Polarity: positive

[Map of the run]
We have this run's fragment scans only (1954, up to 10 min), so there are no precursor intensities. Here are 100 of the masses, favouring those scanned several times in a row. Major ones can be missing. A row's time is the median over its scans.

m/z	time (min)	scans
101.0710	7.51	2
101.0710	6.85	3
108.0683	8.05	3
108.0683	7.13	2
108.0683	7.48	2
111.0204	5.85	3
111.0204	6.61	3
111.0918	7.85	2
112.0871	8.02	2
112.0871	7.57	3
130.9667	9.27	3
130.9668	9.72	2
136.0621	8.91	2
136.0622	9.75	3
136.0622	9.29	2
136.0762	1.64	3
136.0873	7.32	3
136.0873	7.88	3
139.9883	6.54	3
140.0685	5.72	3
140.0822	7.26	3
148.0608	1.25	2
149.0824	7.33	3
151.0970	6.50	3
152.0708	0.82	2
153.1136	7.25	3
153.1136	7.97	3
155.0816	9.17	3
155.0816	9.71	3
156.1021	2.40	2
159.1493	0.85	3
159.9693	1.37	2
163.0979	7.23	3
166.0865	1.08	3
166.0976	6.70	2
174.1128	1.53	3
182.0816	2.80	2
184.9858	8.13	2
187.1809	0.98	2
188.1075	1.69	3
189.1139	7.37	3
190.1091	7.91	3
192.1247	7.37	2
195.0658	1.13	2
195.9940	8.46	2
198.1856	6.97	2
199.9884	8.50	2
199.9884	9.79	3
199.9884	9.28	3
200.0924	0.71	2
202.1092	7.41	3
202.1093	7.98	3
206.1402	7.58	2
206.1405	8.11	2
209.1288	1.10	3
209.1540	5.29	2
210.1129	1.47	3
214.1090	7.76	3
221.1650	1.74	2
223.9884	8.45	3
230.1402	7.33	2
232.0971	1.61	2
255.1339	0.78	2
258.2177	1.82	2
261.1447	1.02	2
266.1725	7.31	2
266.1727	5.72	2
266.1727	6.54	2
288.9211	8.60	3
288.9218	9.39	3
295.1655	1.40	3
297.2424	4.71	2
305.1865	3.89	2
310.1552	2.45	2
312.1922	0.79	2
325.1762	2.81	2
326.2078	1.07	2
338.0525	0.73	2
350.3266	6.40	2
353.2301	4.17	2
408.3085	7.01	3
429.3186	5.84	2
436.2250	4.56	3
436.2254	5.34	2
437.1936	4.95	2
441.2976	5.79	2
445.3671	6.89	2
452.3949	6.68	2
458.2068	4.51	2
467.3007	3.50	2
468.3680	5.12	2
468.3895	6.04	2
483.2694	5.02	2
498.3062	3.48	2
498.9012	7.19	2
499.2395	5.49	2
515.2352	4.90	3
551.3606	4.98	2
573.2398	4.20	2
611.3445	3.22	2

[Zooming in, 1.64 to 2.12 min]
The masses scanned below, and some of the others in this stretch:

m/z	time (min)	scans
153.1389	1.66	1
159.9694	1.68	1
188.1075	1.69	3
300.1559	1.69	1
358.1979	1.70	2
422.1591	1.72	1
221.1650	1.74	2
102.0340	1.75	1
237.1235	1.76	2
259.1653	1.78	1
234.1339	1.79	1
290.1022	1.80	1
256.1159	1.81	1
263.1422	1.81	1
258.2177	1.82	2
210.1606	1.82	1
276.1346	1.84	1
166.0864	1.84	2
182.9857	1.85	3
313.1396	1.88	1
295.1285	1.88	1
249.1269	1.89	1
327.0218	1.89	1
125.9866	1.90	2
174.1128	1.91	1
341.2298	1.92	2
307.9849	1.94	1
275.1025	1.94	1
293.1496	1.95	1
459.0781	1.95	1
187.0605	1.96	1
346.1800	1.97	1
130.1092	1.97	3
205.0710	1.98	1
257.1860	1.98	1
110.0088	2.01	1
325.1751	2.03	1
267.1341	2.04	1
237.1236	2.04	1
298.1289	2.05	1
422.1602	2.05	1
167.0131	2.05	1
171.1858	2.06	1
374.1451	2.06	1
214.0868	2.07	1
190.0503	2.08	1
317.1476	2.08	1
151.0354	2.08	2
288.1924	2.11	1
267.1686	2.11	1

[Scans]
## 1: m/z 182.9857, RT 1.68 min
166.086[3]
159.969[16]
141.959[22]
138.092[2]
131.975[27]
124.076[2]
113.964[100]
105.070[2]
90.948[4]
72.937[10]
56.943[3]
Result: Reads as inorganic or metal-containing ion. (p = 0.80)

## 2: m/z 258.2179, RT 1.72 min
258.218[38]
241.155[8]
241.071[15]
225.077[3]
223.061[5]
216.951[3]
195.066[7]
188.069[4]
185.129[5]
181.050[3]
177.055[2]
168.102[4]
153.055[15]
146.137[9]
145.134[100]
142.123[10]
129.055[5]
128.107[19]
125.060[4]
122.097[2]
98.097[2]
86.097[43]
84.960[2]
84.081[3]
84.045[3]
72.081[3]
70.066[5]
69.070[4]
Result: C13H28N3O2+; most likely C13H27N3O2 as [M+H]+. No structure assigned. (p = 0.91).
Structure candidates for C13H27N3O2 [M+H]+, most likely first:
  CCC(C)C(N)C(=O)NCCCCCNC(C)=O (in silico) 14%
  other 86%
Annotated peaks:
  258.218 C13H28N3O2+ precursor
  185.129 C9H17N2O2+
  145.134 C7H17N2O+
  142.123 C8H16NO+
  128.107 C7H14NO+
  125.060 C7H9O2+
  86.097 C5H12N+
  70.066 C4H8N+
  69.070 C5H9+

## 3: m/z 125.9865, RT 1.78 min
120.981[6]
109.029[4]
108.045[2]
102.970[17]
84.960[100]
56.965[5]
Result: Likely calcium adduct ion: CaC3H4NO2+. (p = 0.65)

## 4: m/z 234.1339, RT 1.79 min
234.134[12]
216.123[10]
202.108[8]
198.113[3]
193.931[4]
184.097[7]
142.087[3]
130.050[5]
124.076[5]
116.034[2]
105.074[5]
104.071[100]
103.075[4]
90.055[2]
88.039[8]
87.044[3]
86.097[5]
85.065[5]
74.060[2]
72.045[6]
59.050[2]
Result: Tentatively Methyl pantothenate, COC(=O)CCNC(=O)C(O)C(C)(C)CO (C10H19NO5, [M+H]+). (p = 0.65). Class: Carboxylic acids and derivatives.
Structure candidates for C10H19NO5 [M+H]+, most likely first:
  Methyl pantothenate, COC(=O)CCNC(=O)C(O)C(C)(C)CO 65%
  other 35%
Annotated peaks:
  234.134 C10H20NO5+ precursor
  216.123 C10H18NO4+
  202.108 C9H16NO4+
  184.097 C9H14NO3+
  130.050 C5H8NO3+
  124.076 C7H10NO+
  104.071 C4H10NO2+
  88.039 C3H6NO2+
  86.097 C5H12N+
  85.065 C5H9O+
  72.045 C3H6NO+

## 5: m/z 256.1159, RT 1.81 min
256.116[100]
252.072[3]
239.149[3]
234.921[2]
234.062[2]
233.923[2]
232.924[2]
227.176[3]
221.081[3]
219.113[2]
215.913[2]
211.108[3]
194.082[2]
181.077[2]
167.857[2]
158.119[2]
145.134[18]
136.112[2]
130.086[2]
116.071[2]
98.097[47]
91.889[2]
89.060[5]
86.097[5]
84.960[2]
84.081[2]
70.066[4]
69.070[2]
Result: Comes out with scan 4, and together they fit one molecule, C10H19NO5, as [M+H]+ there and [M+Na]+ here. The ion is then C10H19NNaO5+.
Annotated peaks:
  256.116 C10H19NNaO5+ precursor
  158.119 C8H16NO2+
  116.071 C5H10NO2+
  98.097 C6H12N+
  89.060 C4H9O2+
  86.097 C5H12N+
  84.081 C5H10N+
  70.066 C4H8N+
  69.070 C5H9+

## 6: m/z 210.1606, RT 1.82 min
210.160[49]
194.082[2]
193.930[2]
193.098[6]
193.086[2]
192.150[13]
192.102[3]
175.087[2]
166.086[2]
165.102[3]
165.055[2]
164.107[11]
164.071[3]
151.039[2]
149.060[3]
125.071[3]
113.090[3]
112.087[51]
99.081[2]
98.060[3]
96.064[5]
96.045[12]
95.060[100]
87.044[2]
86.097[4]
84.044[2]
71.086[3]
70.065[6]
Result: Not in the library, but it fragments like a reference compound (CCCCC(=O)NCCc1c[nH]cn1) offset by +14.0157 = +CH2. Likely C11H19N3O, observed as [M+H]+. The scaffold is a hypothesis.
Annotated peaks:
  210.160 C11H20N3O+ precursor
  192.150 C11H18N3+
  164.107 C10H14NO+
  112.087 C5H10N3+
  99.081 C6H11O+
  96.045 C5H6NO+
  95.060 C5H7N2+
  71.086 C5H11+
  70.065 C4H8N+

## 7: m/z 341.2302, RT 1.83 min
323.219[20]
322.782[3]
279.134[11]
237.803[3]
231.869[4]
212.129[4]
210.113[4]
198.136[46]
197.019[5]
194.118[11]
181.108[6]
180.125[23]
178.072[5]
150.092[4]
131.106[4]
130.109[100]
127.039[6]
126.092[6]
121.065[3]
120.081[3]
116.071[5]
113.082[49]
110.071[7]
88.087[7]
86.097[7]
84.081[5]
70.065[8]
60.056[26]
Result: Tentative composition C15H29N6O3+. (p = 0.51).
Annotated peaks:
  323.219 C15H27N6O2+
  198.136 C8H16N5O+
  194.118 C11H16NO2+
  181.108 C8H13N4O+
  180.125 C8H14N5+
  178.072 C7H8N5O+
  127.039 C6H7O3+
  126.092 C7H12NO+
  116.071 C5H10NO2+
  113.082 C4H9N4+
  110.071 C5H8N3+
  88.087 C3H10N3+
  86.097 C5H12N+
  84.081 C5H10N+
  70.065 C4H8N+

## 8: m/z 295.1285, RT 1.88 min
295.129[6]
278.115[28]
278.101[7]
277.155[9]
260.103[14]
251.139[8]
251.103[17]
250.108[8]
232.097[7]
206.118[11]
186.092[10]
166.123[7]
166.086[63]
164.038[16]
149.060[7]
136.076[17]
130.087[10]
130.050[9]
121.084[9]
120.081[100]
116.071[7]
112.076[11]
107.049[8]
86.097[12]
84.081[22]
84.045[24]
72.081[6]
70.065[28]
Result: Tentatively Glutamylphenylalanine, NC(CCC(=O)NC(Cc1ccccc1)C(=O)O)C(=O)O or a related isomer (C14H18N2O5, [M+H]+). (p = 0.56).
Structure candidates for C14H18N2O5 [M+H]+, most likely first:
  Glutamylphenylalanine, NC(CCC(=O)NC(Cc1ccccc1)C(=O)O)C(=O)O 18%
  other 82%
Annotated peaks:
  295.129 C14H19N2O5+ precursor
  251.139 C13H19N2O3+
  251.103 C12H15N2O4+
  250.108 C13H16NO4+
  232.097 C13H14NO3+
  206.118 C12H16NO2+
  186.092 C12H12NO+
  166.123 C10H16NO+
  166.086 C9H12NO2+
  149.060 C9H9O2+
  136.076 C8H10NO+
  130.087 C6H12NO2+
  130.050 C5H8NO3+
  120.081 C8H10N+
  116.071 C5H10NO2+
  112.076 C6H10NO+
  107.049 C7H7O+
  86.097 C5H12N+
  84.081 C5H10N+
  84.045 C4H6NO+
  72.081 C4H10N+
  70.065 C4H8N+

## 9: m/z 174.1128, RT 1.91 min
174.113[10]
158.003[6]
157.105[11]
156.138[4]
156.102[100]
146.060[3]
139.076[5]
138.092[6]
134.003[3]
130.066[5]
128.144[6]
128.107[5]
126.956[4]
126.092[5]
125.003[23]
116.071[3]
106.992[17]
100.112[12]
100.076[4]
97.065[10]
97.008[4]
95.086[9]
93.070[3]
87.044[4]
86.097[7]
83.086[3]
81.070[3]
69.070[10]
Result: C8H16NO3+; most likely C8H15NO3 as [M+H]+. No structure assigned. (p = 0.78).
Annotated peaks:
  174.113 C8H16NO3+ precursor
  156.102 C8H14NO2+
  139.076 C8H11O2+
  138.092 C8H12NO+
  128.107 C7H14NO+
  126.092 C7H12NO+
  100.112 C6H14N+
  100.076 C5H10NO+
  97.065 C6H9O+
  95.086 C7H11+
  86.097 C5H12N+
  69.070 C5H9+

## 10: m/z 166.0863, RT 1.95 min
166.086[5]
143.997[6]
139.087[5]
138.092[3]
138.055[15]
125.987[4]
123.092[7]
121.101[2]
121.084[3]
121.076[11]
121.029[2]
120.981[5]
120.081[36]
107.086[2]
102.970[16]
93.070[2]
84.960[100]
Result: The ion is C9H12NO2+. May be an in-source fragment. Much of the strong signal is not assigned to this ion.

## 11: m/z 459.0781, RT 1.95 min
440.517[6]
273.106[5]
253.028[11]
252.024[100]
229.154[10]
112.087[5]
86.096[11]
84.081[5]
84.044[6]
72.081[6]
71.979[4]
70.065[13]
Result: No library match. Tentative formulas, best first: C15H21N2NaO11P+, score 0.34. Small ions: 86.096 C5H12N+, 84.081 C5H10N+, 84.044 C4H6NO+, 72.081 C4H10N+, 70.065 C4H8N+.

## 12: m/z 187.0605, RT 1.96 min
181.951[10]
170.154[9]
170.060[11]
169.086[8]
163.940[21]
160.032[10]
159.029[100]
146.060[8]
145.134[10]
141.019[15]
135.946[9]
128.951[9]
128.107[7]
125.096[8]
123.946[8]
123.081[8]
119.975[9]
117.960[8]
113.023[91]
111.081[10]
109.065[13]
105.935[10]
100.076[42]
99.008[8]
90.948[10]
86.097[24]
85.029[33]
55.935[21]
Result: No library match. Formula: undetermined. Mass differences fit C2H4 to 159.029, C2H6O to 141.019. Small ions: 141.019 C6H5O4+, 113.023 C5H5O3+, 111.081 C7H11O+, 109.065 C7H9O+, 99.008 C4H3O3+, 85.029 C4H5O2+.

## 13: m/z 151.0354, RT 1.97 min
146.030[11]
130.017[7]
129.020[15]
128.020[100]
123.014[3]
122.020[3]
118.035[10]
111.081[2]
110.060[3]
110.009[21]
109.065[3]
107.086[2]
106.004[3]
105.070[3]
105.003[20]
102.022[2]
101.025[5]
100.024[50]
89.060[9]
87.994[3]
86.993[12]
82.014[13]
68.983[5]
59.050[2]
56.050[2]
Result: Likely magnesium adduct ion: MgC5H7N2O2+. (p = 0.79)

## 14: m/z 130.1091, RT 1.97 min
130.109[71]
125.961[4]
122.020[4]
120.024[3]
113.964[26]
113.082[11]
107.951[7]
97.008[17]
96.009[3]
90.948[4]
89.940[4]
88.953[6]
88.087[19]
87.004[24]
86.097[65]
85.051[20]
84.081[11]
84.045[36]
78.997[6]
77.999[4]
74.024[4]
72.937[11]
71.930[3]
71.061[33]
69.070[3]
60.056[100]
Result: C4H12N5+; most likely C4H11N5 as [M+H]+. No structure assigned.

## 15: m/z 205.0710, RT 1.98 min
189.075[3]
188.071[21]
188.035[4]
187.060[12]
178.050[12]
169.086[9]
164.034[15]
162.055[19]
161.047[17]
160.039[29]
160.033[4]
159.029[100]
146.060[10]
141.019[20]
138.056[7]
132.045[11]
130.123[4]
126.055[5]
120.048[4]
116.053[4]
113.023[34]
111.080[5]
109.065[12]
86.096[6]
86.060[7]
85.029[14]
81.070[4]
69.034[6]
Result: C8H13O6+; most likely C8H12O6 as [M+H]+. No structure assigned. (p = 0.80).
Structure candidates for C8H12O6 [M+H]+, most likely first:
  3-O-Ethyl-ascorbic acid, CCOC1=C(O)C(=O)OC1C(O)CO 42%
  other 58%
Annotated peaks:
  187.060 C8H11O5+
  159.029 C6H7O5+
  141.019 C6H5O4+
  113.023 C5H5O3+
  109.065 C7H9O+
  85.029 C4H5O2+
  81.070 C6H9+
  69.034 C4H5O+

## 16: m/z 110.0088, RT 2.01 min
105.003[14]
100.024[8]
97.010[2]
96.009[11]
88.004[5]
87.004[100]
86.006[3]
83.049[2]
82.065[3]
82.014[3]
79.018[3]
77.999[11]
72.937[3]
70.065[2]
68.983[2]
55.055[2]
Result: Likely magnesium adduct ion: MgC3H4NO2+. (p = 0.94)

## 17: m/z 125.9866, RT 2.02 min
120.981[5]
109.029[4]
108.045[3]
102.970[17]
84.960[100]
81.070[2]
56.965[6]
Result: Likely calcium adduct ion: CaC3H4NO2+. (p = 0.65)

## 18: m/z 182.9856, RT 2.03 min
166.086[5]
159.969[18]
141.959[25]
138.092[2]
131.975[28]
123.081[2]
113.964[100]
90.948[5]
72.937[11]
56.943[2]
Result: Reads as inorganic or metal-containing ion. (p = 0.80)

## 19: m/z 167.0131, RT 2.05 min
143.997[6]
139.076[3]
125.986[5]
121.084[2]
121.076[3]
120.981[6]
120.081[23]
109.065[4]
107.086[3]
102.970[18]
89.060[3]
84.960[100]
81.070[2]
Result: Likely calcium adduct ion: CaC5H7N2O2+. (p = 0.86)

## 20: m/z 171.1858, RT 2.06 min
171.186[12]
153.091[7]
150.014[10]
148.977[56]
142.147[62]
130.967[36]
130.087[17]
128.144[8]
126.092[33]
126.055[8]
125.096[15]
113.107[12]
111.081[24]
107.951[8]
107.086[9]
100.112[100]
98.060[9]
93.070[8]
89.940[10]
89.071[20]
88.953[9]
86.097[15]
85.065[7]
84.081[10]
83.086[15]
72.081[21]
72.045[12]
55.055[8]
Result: C10H23N2+; most likely C10H22N2 as [M+H]+. No structure assigned. (p = 0.82).
Annotated peaks:
  171.186 C10H23N2+ precursor
  128.144 C8H18N+
  113.107 C6H13N2+
  100.112 C6H14N+
  93.070 C7H9+
  86.097 C5H12N+
  84.081 C5H10N+
  83.086 C6H11+
  72.081 C4H10N+
  55.055 C4H7+

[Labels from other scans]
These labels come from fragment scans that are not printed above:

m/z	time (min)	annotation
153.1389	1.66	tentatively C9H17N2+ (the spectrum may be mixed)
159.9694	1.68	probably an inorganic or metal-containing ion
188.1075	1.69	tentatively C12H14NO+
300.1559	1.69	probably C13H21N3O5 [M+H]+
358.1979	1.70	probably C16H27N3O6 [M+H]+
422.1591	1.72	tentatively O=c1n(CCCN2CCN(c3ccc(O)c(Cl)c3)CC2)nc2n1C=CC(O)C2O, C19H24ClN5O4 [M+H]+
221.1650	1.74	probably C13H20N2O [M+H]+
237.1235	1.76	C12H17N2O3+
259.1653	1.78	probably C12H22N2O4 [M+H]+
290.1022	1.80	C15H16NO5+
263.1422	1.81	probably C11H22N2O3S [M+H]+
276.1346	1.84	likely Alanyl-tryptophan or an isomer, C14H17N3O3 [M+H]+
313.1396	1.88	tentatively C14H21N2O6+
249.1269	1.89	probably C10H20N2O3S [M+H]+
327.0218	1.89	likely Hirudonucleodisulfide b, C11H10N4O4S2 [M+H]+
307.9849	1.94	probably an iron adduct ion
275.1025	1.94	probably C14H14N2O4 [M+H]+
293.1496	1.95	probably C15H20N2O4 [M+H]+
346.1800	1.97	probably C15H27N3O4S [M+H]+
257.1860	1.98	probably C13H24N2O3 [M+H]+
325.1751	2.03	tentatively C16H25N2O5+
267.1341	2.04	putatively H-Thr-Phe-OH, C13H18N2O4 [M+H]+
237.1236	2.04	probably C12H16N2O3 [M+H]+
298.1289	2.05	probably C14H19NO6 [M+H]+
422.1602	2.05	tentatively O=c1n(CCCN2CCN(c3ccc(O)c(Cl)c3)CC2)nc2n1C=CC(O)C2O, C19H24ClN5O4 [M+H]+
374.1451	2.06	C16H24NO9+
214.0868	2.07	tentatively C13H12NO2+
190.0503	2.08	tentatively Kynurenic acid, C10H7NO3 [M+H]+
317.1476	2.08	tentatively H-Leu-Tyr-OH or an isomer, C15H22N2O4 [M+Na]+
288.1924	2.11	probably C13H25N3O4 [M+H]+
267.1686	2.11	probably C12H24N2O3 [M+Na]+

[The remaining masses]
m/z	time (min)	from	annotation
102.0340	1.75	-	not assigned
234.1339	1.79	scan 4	tentatively Methyl pantothenate, C10H19NO5 [M+H]+
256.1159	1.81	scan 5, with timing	probably [M+Na]+ of the molecule that gives 234.1339 (tentatively Methyl pantothenate)
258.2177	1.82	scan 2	probably C13H27N3O2 [M+H]+
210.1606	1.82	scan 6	probably C11H19N3O [M+H]+
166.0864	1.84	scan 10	probably C9H12NO2+ (the spectrum may be mixed)
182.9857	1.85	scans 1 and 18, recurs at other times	probably an inorganic or metal-containing ion (perhaps background, or a peak's tail)
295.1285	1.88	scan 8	tentatively Glutamylphenylalanine or an isomer, C14H18N2O5 [M+H]+
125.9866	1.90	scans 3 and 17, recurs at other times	probably a calcium adduct ion (perhaps background, or a peak's tail)
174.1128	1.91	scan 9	probably C8H15NO3 [M+H]+
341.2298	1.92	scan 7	tentatively C15H29N6O3+
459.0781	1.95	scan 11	not assigned
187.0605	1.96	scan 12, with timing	probably [M+H-H2O]+ of the molecule that gives 205.0710 (C8H12O6)
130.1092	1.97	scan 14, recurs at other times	probably C4H11N5 [M+H]+ (perhaps background, or a peak's tail)
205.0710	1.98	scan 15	probably C8H12O6 [M+H]+
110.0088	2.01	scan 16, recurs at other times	probably a magnesium adduct ion (perhaps background, or a peak's tail)
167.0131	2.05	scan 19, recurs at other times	probably a calcium adduct ion (perhaps background, or a peak's tail)
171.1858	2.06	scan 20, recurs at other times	probably C10H22N2 [M+H]+ (perhaps background, or a peak's tail)
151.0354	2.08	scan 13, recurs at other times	probably a magnesium adduct ion (perhaps background, or a peak's tail)

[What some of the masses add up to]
- At 1.79 min, 2 masses probably come from one molecule, tentatively Methyl pantothenate (C10H19NO5): 234.1339 [M+H]+ and 256.1159 [M+Na]+.
- At 1.98 min, 2 masses probably come from one molecule, C8H12O6: 205.0710 [M+H]+ and 187.0605 [M+H-H2O]+.